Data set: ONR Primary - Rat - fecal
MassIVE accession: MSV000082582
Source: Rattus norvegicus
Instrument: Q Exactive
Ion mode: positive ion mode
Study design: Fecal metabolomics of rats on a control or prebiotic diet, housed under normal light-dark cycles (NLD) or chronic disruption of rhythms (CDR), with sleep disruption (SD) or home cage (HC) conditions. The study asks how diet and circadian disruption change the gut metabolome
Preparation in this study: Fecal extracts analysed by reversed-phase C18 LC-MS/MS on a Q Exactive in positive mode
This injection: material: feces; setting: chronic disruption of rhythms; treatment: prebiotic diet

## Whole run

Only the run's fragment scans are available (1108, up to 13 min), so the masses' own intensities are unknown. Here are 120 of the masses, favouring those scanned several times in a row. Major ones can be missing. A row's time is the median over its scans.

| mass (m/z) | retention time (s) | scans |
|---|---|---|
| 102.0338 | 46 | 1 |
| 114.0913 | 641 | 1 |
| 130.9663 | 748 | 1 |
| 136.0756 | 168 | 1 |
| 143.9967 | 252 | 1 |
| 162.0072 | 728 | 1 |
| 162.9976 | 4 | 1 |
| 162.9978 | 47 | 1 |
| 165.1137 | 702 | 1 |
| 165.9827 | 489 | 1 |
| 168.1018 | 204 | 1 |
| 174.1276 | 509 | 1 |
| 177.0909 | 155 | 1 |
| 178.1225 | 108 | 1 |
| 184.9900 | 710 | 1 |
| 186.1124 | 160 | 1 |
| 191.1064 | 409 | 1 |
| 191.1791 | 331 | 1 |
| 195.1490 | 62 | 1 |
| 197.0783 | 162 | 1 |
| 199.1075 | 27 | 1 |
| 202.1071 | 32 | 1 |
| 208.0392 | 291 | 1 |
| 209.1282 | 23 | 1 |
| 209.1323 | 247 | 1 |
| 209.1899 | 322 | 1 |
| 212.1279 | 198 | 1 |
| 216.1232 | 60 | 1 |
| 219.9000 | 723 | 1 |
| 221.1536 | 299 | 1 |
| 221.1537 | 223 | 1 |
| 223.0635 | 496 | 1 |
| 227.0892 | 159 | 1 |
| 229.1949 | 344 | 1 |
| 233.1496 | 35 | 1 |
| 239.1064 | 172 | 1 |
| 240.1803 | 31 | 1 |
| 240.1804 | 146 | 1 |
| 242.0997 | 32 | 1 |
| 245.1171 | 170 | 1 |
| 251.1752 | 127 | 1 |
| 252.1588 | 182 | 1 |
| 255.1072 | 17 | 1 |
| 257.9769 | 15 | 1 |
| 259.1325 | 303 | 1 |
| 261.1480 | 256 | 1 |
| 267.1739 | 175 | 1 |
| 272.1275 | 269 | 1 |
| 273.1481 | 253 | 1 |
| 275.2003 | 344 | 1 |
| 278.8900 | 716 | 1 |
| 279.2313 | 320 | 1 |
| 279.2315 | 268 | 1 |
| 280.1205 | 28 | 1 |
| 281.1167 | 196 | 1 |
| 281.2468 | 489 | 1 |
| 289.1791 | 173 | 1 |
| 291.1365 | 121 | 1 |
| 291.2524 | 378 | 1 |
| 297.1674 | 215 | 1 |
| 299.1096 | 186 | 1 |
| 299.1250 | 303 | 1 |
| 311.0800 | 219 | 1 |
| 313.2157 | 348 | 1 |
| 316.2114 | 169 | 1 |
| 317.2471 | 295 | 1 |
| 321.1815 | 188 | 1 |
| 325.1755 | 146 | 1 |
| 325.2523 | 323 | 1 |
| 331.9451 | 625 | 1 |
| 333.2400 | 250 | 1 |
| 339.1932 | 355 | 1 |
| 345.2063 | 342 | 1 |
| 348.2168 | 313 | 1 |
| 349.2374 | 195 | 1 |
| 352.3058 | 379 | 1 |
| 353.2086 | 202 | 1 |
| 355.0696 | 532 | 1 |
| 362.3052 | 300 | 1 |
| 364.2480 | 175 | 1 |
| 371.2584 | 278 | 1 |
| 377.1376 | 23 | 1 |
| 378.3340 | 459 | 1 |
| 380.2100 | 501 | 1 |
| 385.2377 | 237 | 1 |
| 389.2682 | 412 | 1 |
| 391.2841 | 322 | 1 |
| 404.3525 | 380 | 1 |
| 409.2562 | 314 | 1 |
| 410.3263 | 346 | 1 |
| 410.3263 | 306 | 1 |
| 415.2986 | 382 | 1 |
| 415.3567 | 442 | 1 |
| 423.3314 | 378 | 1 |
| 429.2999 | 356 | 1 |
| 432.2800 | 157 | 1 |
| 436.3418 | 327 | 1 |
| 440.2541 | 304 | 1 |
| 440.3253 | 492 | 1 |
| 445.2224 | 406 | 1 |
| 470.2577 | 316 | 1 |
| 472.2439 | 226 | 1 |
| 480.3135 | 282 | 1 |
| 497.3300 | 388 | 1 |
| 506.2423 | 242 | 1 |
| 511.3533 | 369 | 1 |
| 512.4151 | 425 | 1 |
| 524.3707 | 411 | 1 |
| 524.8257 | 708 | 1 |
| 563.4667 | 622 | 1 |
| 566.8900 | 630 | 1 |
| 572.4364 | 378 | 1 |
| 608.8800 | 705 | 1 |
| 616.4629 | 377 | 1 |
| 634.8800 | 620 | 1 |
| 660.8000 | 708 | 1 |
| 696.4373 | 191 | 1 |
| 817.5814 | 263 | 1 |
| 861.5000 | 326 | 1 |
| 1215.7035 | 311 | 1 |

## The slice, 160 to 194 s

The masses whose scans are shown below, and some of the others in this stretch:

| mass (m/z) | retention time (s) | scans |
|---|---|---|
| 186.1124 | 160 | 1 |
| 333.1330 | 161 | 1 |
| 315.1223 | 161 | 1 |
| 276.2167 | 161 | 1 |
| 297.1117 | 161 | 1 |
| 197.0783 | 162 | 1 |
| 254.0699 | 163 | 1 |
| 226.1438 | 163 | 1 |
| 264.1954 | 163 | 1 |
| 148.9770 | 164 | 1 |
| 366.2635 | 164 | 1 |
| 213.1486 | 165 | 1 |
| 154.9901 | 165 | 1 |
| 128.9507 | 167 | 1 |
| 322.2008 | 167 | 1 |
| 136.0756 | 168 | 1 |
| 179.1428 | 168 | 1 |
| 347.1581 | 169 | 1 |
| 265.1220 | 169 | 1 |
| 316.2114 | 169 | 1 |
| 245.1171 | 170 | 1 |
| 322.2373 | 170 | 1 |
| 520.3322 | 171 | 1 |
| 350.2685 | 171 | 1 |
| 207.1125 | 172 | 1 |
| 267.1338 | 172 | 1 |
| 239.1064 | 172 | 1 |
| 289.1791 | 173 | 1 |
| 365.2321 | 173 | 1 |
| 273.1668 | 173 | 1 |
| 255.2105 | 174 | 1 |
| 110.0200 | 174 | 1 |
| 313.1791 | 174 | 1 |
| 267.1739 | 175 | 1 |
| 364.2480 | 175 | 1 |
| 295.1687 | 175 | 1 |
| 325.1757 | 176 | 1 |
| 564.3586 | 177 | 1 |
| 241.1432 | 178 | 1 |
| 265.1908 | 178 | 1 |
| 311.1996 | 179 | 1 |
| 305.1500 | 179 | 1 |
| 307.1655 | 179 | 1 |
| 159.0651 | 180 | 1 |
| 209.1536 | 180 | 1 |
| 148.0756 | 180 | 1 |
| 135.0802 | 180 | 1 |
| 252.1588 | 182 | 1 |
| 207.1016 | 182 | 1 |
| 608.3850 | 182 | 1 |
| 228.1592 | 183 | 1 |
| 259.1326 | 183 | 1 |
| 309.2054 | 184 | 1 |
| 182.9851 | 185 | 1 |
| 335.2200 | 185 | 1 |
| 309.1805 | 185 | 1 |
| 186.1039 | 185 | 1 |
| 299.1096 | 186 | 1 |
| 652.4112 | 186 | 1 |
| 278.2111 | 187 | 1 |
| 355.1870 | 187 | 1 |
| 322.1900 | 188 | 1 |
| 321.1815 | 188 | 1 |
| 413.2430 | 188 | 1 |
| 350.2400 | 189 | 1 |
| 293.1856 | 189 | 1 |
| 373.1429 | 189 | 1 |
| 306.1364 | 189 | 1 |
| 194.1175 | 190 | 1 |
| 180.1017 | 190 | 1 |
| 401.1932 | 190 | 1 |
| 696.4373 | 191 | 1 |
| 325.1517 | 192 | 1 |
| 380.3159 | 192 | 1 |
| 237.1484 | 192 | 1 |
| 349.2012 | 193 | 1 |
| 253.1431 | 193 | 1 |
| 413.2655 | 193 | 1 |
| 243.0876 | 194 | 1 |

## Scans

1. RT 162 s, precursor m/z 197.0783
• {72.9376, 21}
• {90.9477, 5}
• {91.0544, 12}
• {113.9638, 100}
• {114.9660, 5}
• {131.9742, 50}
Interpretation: Likely inorganic or metal-containing ion.

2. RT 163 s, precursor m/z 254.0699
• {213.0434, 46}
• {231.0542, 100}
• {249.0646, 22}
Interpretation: Likely metal adduct ion.

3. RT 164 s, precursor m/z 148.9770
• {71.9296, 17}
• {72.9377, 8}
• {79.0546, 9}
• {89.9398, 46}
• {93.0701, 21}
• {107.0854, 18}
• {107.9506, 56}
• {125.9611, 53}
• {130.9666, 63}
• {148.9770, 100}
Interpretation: Reads as iron adduct ion (FeC2H7NO3+).

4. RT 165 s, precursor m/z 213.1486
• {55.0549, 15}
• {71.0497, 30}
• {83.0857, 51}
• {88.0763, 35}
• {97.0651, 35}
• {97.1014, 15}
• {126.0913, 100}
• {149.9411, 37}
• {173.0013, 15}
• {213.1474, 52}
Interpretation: By mass alone: 97.1014 C7H13+, 97.0651 C6H9O+, 83.0857 C6H11+, 71.0497 C4H7O+, 55.0549 C4H7+.

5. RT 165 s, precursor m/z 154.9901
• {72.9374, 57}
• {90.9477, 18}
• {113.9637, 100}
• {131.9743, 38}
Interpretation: Likely inorganic or metal-containing ion.

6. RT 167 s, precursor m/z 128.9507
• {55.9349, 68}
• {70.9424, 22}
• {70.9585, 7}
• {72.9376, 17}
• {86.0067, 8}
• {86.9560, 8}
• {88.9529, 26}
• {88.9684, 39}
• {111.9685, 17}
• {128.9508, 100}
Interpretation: Likely inorganic or metal-containing ion.

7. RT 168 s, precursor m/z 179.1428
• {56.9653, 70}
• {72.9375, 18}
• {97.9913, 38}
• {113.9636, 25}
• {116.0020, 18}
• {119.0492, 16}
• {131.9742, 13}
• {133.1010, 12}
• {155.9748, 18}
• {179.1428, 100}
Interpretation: Tentative composition C12H19O+. A better scan would help confirm this. Some main peaks are unassigned, so the spectrum may be mixed.

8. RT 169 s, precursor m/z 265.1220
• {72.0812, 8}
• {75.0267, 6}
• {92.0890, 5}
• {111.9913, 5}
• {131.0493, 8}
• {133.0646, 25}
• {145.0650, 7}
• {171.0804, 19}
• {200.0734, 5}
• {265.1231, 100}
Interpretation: Composition C18H17O2+; not identified further. A better scan would help confirm this.
Peaks: m/z 131.0493 C9H7O+ | m/z 133.0646 C9H9O+ | m/z 145.0650 C10H9O+ | m/z 171.0804 C12H11O+ (loss of C6H6O) | m/z 265.1231 C18H17O2+ (precursor)

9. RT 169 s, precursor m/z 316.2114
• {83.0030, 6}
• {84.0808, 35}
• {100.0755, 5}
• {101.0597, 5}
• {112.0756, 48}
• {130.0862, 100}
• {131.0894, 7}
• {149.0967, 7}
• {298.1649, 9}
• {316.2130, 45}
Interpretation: C16H30NO5+; most likely C16H29NO5 as [M+H]+. No structure assigned.
Peaks: m/z 84.0808 C5H10N+ | m/z 100.0755 C5H10NO+ | m/z 101.0597 C5H9O2+ | m/z 112.0756 C6H10NO+ | m/z 130.0862 C6H12NO2+ | m/z 149.0967 C10H13O+ | m/z 316.2130 C16H30NO5+ (precursor)

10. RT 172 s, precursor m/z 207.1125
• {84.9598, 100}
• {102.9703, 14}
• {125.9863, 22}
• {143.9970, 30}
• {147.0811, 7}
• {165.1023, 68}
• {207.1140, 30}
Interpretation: Reads as calcium adduct ion (CaC5H19N4O2+).

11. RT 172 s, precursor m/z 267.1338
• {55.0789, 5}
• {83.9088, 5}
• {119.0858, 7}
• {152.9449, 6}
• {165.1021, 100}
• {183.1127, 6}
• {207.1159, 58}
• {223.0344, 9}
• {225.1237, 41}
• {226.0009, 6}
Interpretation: C13H19N2O4+; most likely C13H18N2O4 as [M+H]+. No structure assigned.
Peaks: m/z 119.0858 C9H11+ | m/z 165.1021 C9H13N2O+ | m/z 183.1127 C9H15N2O2+ (loss of C4H4O2) | m/z 225.1237 C11H17N2O3+ (loss of C2H2O)

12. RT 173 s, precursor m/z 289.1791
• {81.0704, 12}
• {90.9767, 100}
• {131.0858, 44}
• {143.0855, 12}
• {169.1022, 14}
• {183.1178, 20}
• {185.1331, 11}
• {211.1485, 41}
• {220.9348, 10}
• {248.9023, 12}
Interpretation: Composition C18H25O3+; not identified further. A better scan would help confirm this.
Peaks: m/z 81.0704 C6H9+ | m/z 131.0858 C10H11+ | m/z 143.0855 C11H11+ | m/z 169.1022 C13H13+ | m/z 183.1178 C14H15+ | m/z 185.1331 C14H17+ | m/z 211.1485 C16H19+ (loss of C2H6O3)

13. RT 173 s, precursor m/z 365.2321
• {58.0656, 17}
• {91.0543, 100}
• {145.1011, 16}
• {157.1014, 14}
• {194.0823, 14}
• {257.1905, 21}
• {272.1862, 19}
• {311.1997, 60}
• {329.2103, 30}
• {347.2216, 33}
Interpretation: C21H33O5+; most likely C21H32O5 as [M+H]+. No structure assigned.
Ranked candidates for C21H32O5 [M+H]+: 3a,11b,21-Trihydroxy-20-oxo-5b-pregnan-18-al, CC12CCC(O)CC1CCC1C2C(O)CC2(C=O)C(C(=O)CO)CCC12 (0.09) | Tetrahydrocortisone, CC12CCC(O)CC1CCC1C2C(=O)CC2(C)C1CCC2(O)C(=O)CO (0.08) | Tetrahydroaldosterone, CC12CCC(O)CC1CCC1C2C2CC3(C(O)O2)C(C(=O)CO)CCC13 (0.03) | other (0.80)
Peaks: m/z 91.0543 C7H7+ | m/z 145.1011 C11H13+ | m/z 157.1014 C12H13+ | m/z 257.1905 C18H25O+ | m/z 311.1997 C21H27O2+ (loss of 3 H2O) | m/z 329.2103 C21H29O3+ (loss of 2 H2O) | m/z 347.2216 C21H31O4+ (loss of H2O)

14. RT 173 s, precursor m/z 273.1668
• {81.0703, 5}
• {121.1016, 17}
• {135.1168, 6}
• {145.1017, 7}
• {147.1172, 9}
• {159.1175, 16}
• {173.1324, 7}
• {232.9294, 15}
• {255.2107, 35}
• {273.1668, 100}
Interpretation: Composition C12H26NaO5+; not identified further. Another ion of the same compound would help confirm this.

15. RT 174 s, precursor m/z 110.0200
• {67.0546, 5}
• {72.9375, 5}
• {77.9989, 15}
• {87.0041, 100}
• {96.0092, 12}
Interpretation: Likely inorganic or metal-containing ion. A better scan would help confirm this.

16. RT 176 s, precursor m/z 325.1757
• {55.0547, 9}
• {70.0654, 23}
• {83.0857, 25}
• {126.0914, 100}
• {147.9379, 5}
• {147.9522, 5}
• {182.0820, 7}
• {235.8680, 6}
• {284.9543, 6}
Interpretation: Tentative composition C16H25N2O5+. Another ion of the same compound would help confirm this.
Peaks: m/z 55.0547 C4H7+ | m/z 70.0654 C4H8N+ | m/z 83.0857 C6H11+ | m/z 126.0914 C7H12NO+ | m/z 182.0820 C9H12NO3+

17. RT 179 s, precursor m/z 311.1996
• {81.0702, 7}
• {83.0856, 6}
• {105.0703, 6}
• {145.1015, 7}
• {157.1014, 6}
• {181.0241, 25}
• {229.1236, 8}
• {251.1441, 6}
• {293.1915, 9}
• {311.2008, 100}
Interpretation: Tentative composition C21H27O2+.
Peaks: m/z 81.0702 C6H9+ | m/z 83.0856 C6H11+ | m/z 105.0703 C8H9+ | m/z 145.1015 C11H13+ | m/z 157.1014 C12H13+ | m/z 251.1441 C18H19O+ (loss of C3H8O) | m/z 311.2008 C21H27O2+ (precursor)

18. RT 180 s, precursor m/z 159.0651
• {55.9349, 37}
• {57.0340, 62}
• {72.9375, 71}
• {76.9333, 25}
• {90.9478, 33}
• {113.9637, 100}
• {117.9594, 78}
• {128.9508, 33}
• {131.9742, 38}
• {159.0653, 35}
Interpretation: Tentative composition C7H11O4+. A better scan would help confirm this. Some main peaks are unassigned, so the spectrum may be mixed.

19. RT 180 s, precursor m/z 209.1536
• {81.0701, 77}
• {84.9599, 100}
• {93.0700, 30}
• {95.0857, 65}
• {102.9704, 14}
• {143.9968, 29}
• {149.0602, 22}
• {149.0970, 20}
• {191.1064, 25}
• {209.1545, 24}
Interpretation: Composition C13H21O2+; not identified further.
Peaks: m/z 81.0701 C6H9+ | m/z 93.0700 C7H9+ | m/z 95.0857 C7H11+ | m/z 149.0970 C10H13O+ (loss of C3H8O) | m/z 209.1545 C13H21O2+ (precursor)

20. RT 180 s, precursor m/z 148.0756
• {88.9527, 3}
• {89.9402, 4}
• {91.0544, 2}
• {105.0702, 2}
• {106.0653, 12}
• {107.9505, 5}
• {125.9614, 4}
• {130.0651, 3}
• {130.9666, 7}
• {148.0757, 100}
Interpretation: Composition C9H10NO+; not identified further.

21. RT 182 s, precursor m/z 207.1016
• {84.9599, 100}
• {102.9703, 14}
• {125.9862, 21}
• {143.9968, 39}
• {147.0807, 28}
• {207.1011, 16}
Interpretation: Reads as calcium adduct ion (CaC6H19N2O3+).

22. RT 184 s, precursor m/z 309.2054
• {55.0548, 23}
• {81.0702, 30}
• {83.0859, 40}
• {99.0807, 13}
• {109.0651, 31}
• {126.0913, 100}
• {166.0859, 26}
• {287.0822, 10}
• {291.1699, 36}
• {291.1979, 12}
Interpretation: Composition C18H29O4+; not identified further. A better scan would help confirm this. Some main peaks are unassigned, so the spectrum may be mixed.

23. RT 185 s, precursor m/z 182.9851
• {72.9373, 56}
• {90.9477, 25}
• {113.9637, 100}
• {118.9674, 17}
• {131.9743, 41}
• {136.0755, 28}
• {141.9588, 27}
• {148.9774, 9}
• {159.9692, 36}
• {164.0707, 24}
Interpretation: Likely inorganic or metal-containing ion.

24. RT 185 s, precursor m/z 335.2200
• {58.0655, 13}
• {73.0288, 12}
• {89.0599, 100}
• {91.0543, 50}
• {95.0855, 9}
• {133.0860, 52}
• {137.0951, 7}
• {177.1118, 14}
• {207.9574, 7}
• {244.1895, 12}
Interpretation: By mass alone: 133.0860 C6H13O3+, 95.0855 C7H11+, 91.0543 C7H7+, 89.0599 C4H9O2+, 73.0288 C3H5O2+, 58.0655 C3H8N+. Commonly read as 133.0860 (polyethylene glycol unit), 91.0543 (benzyl or tropylium), 89.0599 (polyethylene glycol unit), though other structures fit.

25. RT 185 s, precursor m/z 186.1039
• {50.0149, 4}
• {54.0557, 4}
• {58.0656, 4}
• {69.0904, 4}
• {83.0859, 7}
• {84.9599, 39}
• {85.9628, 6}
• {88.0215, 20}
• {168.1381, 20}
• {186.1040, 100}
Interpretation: By mass alone: 83.0859 C6H11+, 58.0656 C3H8N+.

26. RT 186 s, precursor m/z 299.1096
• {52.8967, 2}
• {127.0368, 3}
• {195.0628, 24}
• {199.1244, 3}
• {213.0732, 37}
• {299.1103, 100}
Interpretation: Likely 3R-[3R-(3R-Hydroxybutyryloxy)-butyryloxy)buteric acid, CC(O)CC(=O)OC(C)CC(=O)OC(C)CC(=O)O (C12H20O7, [M+Na]+).
Ranked candidates for C12H20O7 [M+Na]+: 3R-[3R-(3R-Hydroxybutyryloxy)-butyryloxy)buteric acid, CC(O)CC(=O)OC(C)CC(=O)OC(C)CC(=O)O (0.71) | other (0.29)
Peaks: m/z 127.0368 C4H8NaO3+ | m/z 195.0628 C8H12NaO4+ | m/z 213.0732 C8H14NaO5+ (loss of C4H6O2) | m/z 299.1103 C12H20NaO7+ (precursor)

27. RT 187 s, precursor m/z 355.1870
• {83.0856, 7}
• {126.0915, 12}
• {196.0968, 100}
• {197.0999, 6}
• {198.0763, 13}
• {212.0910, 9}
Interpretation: By mass alone: 126.0915 C7H12NO+, 83.0856 C6H11+. Tentative formulas, best first: C17H27N2O6+, score 0.32.

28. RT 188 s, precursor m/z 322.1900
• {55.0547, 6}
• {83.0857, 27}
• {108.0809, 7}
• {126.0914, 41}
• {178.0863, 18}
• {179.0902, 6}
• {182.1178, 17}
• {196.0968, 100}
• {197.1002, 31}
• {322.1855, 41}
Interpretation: By mass alone: 126.0914 C7H12NO+, 108.0809 C7H10N+, 83.0857 C6H11+, 55.0547 C4H7+.

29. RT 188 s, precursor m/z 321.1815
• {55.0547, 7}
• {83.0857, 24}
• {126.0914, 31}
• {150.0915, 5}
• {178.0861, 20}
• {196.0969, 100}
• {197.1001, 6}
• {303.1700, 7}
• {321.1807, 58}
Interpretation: Tentative composition C17H25N2O4+.
Peaks: m/z 55.0547 C4H7+ | m/z 83.0857 C6H11+ | m/z 126.0914 C7H12NO+ | m/z 150.0915 C9H12NO+ | m/z 178.0861 C10H12NO2+ | m/z 196.0969 C10H14NO3+ | m/z 303.1700 C17H23N2O3+ (loss of H2O) | m/z 321.1807 C17H25N2O4+ (precursor)

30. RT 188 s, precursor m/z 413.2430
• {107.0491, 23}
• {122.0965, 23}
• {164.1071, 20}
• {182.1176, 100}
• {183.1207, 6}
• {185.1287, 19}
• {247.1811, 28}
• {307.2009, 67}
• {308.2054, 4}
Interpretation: Tentative composition C24H33N2O4+.
Peaks: m/z 107.0491 C7H7O+ | m/z 122.0965 C8H12N+ | m/z 164.1071 C10H14NO+ | m/z 182.1176 C10H16NO2+ | m/z 185.1287 C9H17N2O2+ | m/z 247.1811 C15H23N2O+ | m/z 307.2009 C17H27N2O3+

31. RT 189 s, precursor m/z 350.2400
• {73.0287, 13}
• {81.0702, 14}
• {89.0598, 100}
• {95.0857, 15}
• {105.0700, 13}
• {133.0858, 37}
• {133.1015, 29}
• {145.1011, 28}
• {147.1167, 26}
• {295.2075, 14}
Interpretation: Tentative composition C21H33O4+. What was isolated is the M+1 isotope of that ion.

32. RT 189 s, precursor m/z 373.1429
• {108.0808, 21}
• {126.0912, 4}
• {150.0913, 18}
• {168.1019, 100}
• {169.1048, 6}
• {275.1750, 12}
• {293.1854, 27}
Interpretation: Losses from the precursor: SO3 to 293.1854. Tentative formulas, best first: C16H25N2O6S+, score 0.64. Top candidate: [M+H]+ of C16H24N2O6S. Under C16H25N2O6S+: fragment formulas: 293.1854 C16H25N2O3+, 275.1750 C16H23N2O2+, 168.1019 C9H14NO2+, 150.0913 C9H12NO+, 126.0912 C7H12NO+, 108.0808 C7H10N+.

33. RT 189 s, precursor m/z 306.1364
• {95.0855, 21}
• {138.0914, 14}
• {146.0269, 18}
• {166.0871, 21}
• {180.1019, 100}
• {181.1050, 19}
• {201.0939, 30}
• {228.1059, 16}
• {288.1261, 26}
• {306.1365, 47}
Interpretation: C13H24NO5S+; most likely C13H23NO5S as [M+H]+. No structure assigned. A better scan would help confirm this.
Peaks: m/z 95.0855 C7H11+ | m/z 138.0914 C8H12NO+ | m/z 146.0269 C5H8NO2S+ | m/z 166.0871 C9H12NO2+ | m/z 180.1019 C10H14NO2+ | m/z 201.0939 C10H17O2S+ | m/z 228.1059 C11H18NO2S+ (loss of C2H6O3) | m/z 288.1261 C13H22NO4S+ (loss of H2O) | m/z 306.1365 C13H24NO5S+ (precursor)

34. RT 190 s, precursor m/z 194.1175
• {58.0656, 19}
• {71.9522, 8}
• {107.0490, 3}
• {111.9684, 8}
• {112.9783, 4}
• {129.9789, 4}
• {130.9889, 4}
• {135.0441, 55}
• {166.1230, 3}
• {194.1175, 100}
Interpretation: C11H16NO2+; most likely C11H16NO2 as [M]+. No structure assigned.
Ranked candidates for C11H16NO2 [M]+: (4-carboxyphenyl)methyl-trimethylazanium, C[N+](C)(C)Cc1ccc(C(=O)O)cc1 (0.48) | (3-carboxyphenyl)methyl-trimethylazanium, C[N+](C)(C)Cc1cccc(C(=O)O)c1 (0.03) | other (0.49)
Peaks: m/z 58.0656 C3H8N+ | m/z 107.0490 C7H7O+ (loss of C4H9NO) | m/z 135.0441 C8H7O2+ (loss of C3H9N) | m/z 166.1230 C10H16NO+ (loss of CO) | m/z 194.1175 C11H16NO2+ (precursor)

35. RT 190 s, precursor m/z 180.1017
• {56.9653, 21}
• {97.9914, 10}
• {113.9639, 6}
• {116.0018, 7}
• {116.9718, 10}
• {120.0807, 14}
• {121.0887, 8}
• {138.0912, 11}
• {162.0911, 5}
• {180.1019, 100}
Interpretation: Composition C10H14NO2+; not identified further.

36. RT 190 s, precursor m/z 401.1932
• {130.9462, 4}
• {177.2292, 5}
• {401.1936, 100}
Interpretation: Tentative composition C21H30NaO6+. A better scan would help confirm this.

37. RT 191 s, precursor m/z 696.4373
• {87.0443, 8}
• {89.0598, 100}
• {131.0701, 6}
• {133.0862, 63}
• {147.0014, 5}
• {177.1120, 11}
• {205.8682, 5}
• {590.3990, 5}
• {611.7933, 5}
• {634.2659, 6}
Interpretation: Likely HO-PEG15-OH, OCCOCCOCCOCCOCCOCCOCCOCCOCCOCCOCCOCCOCCOCCOCCO (C30H62O16, [M+NH4]+). Class: Organooxygen compounds.
Ranked candidates for C30H62O16 [M+NH4]+: HO-PEG15-OH, OCCOCCOCCOCCOCCOCCOCCOCCOCCOCCOCCOCCOCCOCCOCCO (0.88) | other (0.12)
Peaks: m/z 87.0443 C4H7O2+ | m/z 89.0598 C4H9O2+ (*CCOCCO) | m/z 131.0701 C6H11O3+ | m/z 133.0862 C6H13O3+ (*CCOCCOCCO) | m/z 177.1120 C8H17O4+ (*CCOCCOCCOCCO)

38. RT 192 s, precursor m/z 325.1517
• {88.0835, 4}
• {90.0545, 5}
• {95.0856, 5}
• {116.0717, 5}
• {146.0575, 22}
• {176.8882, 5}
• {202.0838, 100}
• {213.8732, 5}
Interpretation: C17H22N2NaO3+; most likely C17H22N2O3 as [M+Na]+. No structure assigned.
Peaks: m/z 90.0545 C3H8NO2+ | m/z 95.0856 C7H11+ | m/z 146.0575 C7H9NNaO+ | m/z 202.0838 C10H13NNaO2+

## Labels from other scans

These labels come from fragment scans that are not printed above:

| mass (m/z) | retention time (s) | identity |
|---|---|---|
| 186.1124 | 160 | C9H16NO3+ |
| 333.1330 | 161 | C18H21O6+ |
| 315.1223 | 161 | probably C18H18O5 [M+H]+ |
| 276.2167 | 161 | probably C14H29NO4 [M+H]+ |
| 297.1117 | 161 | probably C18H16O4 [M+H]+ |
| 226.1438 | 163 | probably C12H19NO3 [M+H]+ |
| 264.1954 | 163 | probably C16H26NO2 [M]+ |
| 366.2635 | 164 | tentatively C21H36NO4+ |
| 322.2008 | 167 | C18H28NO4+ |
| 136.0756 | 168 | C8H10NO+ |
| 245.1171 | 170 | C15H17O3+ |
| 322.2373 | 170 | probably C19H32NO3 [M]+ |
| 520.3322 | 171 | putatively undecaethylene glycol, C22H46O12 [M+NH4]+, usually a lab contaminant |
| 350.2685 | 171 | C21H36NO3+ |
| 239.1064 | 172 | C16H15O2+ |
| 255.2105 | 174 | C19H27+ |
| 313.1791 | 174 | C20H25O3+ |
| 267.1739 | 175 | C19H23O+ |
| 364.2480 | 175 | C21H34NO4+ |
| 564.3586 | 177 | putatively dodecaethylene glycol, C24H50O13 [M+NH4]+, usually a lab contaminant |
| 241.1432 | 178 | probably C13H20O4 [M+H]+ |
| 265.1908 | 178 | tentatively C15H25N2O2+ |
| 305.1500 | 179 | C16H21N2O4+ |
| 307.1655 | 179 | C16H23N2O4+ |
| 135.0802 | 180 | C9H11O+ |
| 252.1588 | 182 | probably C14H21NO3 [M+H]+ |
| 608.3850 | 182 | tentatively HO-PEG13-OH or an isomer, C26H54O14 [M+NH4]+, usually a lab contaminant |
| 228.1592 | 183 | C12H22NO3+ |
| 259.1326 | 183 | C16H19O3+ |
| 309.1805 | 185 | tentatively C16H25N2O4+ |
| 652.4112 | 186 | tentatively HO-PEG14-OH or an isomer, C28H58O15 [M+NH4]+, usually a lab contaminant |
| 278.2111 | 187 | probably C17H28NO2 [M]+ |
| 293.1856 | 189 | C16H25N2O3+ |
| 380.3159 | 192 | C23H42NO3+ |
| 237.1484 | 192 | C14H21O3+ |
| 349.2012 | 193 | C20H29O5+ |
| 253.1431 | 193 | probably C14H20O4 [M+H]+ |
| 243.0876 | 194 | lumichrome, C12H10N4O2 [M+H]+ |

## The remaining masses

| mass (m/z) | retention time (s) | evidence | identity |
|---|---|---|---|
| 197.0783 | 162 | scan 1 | probably an inorganic or metal-containing ion |
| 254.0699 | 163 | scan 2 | probably a metal adduct ion |
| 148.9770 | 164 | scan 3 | probably an iron adduct ion |
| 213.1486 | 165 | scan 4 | unlabelled |
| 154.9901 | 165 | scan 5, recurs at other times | probably an inorganic or metal-containing ion (perhaps background, or a peak's tail) |
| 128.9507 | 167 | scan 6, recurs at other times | probably an inorganic or metal-containing ion (perhaps background, or a peak's tail) |
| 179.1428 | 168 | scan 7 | tentatively C12H19O+ (the spectrum may be mixed) |
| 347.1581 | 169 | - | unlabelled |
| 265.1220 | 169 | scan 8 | probably C18H17O2+ |
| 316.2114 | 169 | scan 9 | probably C16H29NO5 [M+H]+ |
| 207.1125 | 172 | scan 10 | probably a calcium adduct ion |
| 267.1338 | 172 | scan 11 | probably C13H18N2O4 [M+H]+ |
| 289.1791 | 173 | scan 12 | probably C18H25O3+ |
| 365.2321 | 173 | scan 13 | probably C21H32O5 [M+H]+ |
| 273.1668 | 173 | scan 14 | probably C12H26NaO5+ |
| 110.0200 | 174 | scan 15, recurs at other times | probably an inorganic or metal-containing ion (perhaps background, or a peak's tail) |
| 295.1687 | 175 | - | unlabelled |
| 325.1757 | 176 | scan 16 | tentatively C16H25N2O5+ |
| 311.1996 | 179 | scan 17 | tentatively C21H27O2+ |
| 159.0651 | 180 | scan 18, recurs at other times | tentatively C7H11O4+ (the spectrum may be mixed) (perhaps background, or a peak's tail) |
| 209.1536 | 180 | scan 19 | C13H21O2+ |
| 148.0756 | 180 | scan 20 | probably C9H10NO+ |
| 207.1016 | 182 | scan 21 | probably a calcium adduct ion |
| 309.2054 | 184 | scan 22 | probably C18H29O4+ (the spectrum may be mixed) |
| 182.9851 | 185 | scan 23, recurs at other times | probably an inorganic or metal-containing ion (perhaps background, or a peak's tail) |
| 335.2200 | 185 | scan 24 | unlabelled |
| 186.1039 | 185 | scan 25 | unlabelled |
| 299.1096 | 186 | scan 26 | likely 3R-[3R-(3R-Hydroxybutyryloxy)-butyryloxy)buteric acid, C12H20O7 [M+Na]+ |
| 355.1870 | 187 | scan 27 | unlabelled |
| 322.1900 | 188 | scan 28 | unlabelled |
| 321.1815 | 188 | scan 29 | tentatively C17H25N2O4+ |
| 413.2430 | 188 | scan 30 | tentatively C24H33N2O4+ |
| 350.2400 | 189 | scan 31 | perhaps an isotope peak of C21H33O4+ |
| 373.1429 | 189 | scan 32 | unlabelled |
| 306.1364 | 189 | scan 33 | probably C13H23NO5S [M+H]+ |
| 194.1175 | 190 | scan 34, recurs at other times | probably C11H16NO2 [M]+ (perhaps background, or a peak's tail) |
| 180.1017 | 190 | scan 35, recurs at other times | probably C10H14NO2+ (perhaps background, or a peak's tail) |
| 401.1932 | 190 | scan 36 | tentatively C21H30NaO6+ |
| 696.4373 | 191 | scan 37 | likely HO-PEG15-OH, C30H62O16 [M+NH4]+, usually a lab contaminant |
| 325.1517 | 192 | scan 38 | probably C17H22N2O3 [M+Na]+ |
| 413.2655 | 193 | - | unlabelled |